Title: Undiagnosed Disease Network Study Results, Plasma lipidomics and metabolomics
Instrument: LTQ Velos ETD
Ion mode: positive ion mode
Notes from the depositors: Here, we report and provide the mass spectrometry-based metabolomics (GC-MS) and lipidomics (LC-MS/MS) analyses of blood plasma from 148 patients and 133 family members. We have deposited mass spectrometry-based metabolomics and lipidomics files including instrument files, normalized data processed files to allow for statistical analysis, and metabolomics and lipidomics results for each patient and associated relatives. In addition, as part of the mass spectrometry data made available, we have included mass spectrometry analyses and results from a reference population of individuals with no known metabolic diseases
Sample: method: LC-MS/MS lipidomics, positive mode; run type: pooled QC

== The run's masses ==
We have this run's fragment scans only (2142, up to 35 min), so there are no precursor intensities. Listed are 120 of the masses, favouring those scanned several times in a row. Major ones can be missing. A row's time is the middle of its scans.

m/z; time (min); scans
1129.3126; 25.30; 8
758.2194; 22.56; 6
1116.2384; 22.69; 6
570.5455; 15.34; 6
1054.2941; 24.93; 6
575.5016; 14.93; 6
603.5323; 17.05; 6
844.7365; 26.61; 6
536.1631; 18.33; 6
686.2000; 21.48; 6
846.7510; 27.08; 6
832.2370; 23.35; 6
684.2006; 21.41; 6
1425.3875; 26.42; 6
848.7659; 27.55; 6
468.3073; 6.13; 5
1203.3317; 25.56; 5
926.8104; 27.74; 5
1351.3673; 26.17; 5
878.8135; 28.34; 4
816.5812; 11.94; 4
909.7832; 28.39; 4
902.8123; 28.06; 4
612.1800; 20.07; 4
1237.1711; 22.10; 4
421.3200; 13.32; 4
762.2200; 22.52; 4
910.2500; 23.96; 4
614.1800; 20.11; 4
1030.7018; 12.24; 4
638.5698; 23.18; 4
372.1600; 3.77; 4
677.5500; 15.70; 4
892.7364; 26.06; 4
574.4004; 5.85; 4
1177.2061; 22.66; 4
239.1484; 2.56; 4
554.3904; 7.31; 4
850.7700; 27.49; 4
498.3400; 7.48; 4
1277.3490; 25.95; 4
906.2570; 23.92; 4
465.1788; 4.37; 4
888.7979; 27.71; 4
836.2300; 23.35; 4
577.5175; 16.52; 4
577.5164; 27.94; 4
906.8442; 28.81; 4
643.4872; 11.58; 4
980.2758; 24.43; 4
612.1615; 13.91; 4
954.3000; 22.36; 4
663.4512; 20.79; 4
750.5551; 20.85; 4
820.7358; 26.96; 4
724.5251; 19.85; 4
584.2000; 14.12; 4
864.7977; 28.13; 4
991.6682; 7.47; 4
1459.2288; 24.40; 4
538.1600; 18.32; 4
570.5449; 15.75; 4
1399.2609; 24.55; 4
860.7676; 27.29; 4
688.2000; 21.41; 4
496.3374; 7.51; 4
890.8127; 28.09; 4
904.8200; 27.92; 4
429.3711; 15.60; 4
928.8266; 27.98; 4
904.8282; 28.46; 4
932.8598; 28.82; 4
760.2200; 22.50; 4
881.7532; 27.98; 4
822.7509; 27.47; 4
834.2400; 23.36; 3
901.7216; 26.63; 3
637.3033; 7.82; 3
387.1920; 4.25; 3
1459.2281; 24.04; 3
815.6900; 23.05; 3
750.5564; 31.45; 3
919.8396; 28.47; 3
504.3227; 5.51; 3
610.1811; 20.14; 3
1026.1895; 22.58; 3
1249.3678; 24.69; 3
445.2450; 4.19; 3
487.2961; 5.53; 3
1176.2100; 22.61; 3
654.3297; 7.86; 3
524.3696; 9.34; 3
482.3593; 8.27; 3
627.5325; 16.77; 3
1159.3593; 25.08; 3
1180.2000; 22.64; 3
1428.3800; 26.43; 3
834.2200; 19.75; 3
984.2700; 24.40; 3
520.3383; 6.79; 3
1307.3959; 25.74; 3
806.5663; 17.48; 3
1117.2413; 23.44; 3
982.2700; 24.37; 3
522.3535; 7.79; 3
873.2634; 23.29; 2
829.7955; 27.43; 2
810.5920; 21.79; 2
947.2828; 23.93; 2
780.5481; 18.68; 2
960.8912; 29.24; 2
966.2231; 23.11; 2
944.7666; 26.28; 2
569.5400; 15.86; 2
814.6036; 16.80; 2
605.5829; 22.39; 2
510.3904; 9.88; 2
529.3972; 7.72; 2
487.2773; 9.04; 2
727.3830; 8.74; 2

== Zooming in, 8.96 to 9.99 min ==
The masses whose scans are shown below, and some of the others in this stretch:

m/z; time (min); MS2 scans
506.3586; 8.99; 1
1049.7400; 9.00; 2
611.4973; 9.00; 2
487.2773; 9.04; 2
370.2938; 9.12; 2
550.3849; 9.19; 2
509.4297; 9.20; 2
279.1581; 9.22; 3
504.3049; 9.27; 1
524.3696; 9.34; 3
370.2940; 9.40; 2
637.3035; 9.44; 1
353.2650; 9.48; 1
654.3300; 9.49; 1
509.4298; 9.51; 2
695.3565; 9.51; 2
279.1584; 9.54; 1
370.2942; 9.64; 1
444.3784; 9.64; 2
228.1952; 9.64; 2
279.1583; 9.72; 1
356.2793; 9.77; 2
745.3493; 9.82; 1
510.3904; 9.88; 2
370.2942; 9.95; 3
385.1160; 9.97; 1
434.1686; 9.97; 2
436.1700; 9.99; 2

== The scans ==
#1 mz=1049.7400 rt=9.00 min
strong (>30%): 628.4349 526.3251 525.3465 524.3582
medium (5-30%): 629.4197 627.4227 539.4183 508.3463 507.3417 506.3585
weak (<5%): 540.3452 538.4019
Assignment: Best ion formula, uncertain: C52H109N2O14P2+. The selected precursor is its M+2 isotope peak.

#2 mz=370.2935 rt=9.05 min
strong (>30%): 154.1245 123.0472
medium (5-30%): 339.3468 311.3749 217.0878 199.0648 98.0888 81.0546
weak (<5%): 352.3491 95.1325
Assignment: Best ion formula, uncertain: C21H40NO4+. A better scan would help confirm this. Much of the strong signal is not assigned to this ion.

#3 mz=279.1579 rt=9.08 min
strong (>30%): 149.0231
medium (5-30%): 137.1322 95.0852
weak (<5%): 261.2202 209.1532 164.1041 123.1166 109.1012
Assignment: [M+H]+ of C16H22O4; a weak lead is Dibutyl phthalate, CCCCOC(=O)c1ccccc1C(=O)OCCCC or something close to it. Estimated probability 0.51.
Peaks: m/z 149.0231 C8H5O3+; m/z 137.1322 C10H17+; m/z 95.0852 C7H11+

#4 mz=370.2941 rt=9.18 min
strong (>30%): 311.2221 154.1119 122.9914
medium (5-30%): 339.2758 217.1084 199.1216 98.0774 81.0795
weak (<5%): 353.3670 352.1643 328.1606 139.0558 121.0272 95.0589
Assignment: Best ion formula, uncertain: C21H40NO4+.

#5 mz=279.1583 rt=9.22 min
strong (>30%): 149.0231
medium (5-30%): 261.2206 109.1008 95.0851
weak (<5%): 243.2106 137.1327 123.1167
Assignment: [M+H]+ of C16H22O4; a weak lead is Dibutyl phthalate, CCCCOC(=O)c1ccccc1C(=O)OCCCC or something close to it. Estimated probability 0.51.
Peaks: m/z 149.0231 C8H5O3+; m/z 137.1327 C10H17+; m/z 123.1167 C9H15+; m/z 109.1008 C8H13+; m/z 95.0851 C7H11+

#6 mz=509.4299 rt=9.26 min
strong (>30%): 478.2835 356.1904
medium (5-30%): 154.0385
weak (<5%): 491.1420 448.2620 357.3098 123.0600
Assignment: Best ion formula, uncertain: C30H57N2O4+. A better scan would help confirm this.

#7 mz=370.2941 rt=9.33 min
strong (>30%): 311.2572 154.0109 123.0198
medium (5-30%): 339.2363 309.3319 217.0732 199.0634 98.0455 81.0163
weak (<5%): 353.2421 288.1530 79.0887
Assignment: Best ion formula, uncertain: C21H40NO4+.

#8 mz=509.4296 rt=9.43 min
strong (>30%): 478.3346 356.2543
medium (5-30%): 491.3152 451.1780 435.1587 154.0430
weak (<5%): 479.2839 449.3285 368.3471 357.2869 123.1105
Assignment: Best ion formula, uncertain: C30H57N2O4+. A better scan would help confirm this. Much of the strong signal is not assigned to this ion.

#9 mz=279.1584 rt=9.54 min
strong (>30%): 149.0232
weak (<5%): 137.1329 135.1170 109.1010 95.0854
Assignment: [M+H]+ of C16H22O4; a weak lead is Dibutyl phthalate, CCCCOC(=O)c1ccccc1C(=O)OCCCC or something close to it. Estimated probability 0.52.
Peaks: m/z 149.0232 C8H5O3+; m/z 95.0854 C7H11+

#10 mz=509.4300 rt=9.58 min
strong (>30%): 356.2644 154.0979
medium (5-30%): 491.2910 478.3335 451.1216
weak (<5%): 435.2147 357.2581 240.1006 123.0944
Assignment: Best ion formula, uncertain: C30H57N2O4+. A better scan would help confirm this. Estimated probability 0.61.
Chance of each structure for C30H56N2O4 [M+H]+: 0.27 Bis(1,2,2,6,6-pentamethyl-4-piperidyl) sebacate, CN1C(C)(C)CC(OC(=O)CCCCCCCCC(=O)OC2CC(C)(C)N(C)C(C)(C)C2)CC1(C)C; 0.04 bis(1,2,2,5,5-pentamethylpiperidin-4-yl) decanedioate, CN1CC(C)(C)C(OC(=O)CCCCCCCCC(=O)OC2CC(C)(C)N(C)CC2(C)C)CC1(C)C; 0.03 CN1C(OC(=O)C(CCCCCCCC(=O)O)C2CCC(C)(C)C(C)(C)N2C)CCC(C)(C)C1(C)C; 0.03 CN1CCC(OC(=O)C(CCCCCCCC(=O)O)C2CCN(C)C(C)(C)C2(C)C)C(C)(C)C1(C)C; 0.63 not listed

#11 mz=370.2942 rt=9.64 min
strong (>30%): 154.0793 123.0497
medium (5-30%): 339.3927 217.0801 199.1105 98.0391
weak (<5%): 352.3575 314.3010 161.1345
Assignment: Best ion formula, uncertain: C21H40NO4+. A better scan would help confirm this. Much of the strong signal is not assigned to this ion.

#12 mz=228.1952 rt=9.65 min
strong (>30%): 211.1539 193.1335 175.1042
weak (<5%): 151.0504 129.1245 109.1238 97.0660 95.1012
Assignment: Best ion formula, uncertain: C13H26NO2+. A better scan would help confirm this. Much of the strong signal is not assigned to this ion.

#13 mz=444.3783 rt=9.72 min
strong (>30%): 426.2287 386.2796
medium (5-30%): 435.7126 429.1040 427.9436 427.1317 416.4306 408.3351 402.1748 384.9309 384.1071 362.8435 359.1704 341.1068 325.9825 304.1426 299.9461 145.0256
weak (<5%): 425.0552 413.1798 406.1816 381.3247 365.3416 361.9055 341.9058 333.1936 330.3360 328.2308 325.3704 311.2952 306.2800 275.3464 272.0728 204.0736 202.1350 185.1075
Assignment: Best ion formula, uncertain: C24H50N3O4+. A better scan would help confirm this. Much of the strong signal is not assigned to this ion.

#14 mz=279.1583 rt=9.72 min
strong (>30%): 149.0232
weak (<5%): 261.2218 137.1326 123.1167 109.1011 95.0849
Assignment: [M+H]+ of C16H22O4; a weak lead is Dibutyl phthalate, CCCCOC(=O)c1ccccc1C(=O)OCCCC or something close to it. Estimated probability 0.51.
Peaks: m/z 149.0232 C8H5O3+; m/z 137.1326 C10H17+; m/z 95.0849 C7H11+

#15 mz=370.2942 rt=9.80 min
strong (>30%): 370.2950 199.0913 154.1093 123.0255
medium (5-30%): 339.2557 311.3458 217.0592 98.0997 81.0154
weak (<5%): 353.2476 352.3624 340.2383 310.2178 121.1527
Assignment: Best ion formula, uncertain: C21H40NO4+. A better scan would help confirm this. Much of the strong signal is not assigned to this ion.

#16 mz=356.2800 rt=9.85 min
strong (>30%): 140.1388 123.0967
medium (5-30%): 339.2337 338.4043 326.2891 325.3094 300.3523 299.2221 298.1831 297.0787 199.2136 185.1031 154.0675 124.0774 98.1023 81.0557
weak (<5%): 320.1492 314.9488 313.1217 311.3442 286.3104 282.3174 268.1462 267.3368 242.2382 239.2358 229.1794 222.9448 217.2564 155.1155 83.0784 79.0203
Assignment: Best ion formula, uncertain: C20H38NO4+. A better scan would help confirm this. Much of the strong signal is not assigned to this ion.

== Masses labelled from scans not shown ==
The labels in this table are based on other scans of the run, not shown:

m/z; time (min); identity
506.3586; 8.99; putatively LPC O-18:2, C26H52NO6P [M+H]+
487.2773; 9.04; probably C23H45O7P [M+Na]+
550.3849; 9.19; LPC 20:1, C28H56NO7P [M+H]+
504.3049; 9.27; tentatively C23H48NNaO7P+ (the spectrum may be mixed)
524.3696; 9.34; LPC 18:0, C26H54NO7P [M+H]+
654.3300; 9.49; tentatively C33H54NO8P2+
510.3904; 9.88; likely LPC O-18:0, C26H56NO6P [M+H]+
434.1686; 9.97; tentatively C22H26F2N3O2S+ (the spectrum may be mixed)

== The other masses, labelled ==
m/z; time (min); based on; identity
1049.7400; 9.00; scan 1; perhaps an isotope peak of C52H109N2O14P2+
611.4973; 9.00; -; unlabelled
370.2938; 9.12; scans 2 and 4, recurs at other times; tentatively C21H40NO4+ (the spectrum may be mixed) (perhaps background, or a peak's tail)
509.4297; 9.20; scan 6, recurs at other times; tentatively C30H57N2O4+ (perhaps background, or a peak's tail)
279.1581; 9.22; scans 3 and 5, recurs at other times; tentatively Dibutyl phthalate or an isomer, C16H22O4 [M+H]+, usually a lab contaminant (perhaps background, or a peak's tail)
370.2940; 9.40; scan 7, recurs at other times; tentatively C21H40NO4+ (perhaps background, or a peak's tail)
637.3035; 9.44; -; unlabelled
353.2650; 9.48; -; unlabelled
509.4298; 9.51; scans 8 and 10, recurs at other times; tentatively C30H57N2O4+ (the spectrum may be mixed) (perhaps background, or a peak's tail)
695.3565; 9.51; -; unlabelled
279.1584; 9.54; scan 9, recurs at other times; tentatively Dibutyl phthalate or an isomer, C16H22O4 [M+H]+, usually a lab contaminant (perhaps background, or a peak's tail)
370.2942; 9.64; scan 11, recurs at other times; tentatively C21H40NO4+ (the spectrum may be mixed) (perhaps background, or a peak's tail)
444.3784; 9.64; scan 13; tentatively C24H50N3O4+ (the spectrum may be mixed)
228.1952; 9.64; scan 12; tentatively C13H26NO2+ (the spectrum may be mixed)
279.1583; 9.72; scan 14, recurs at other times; tentatively Dibutyl phthalate or an isomer, C16H22O4 [M+H]+, usually a lab contaminant (perhaps background, or a peak's tail)
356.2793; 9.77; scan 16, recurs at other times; tentatively C20H38NO4+ (the spectrum may be mixed) (perhaps background, or a peak's tail)
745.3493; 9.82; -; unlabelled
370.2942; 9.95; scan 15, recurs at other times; tentatively C21H40NO4+ (the spectrum may be mixed) (perhaps background, or a peak's tail)
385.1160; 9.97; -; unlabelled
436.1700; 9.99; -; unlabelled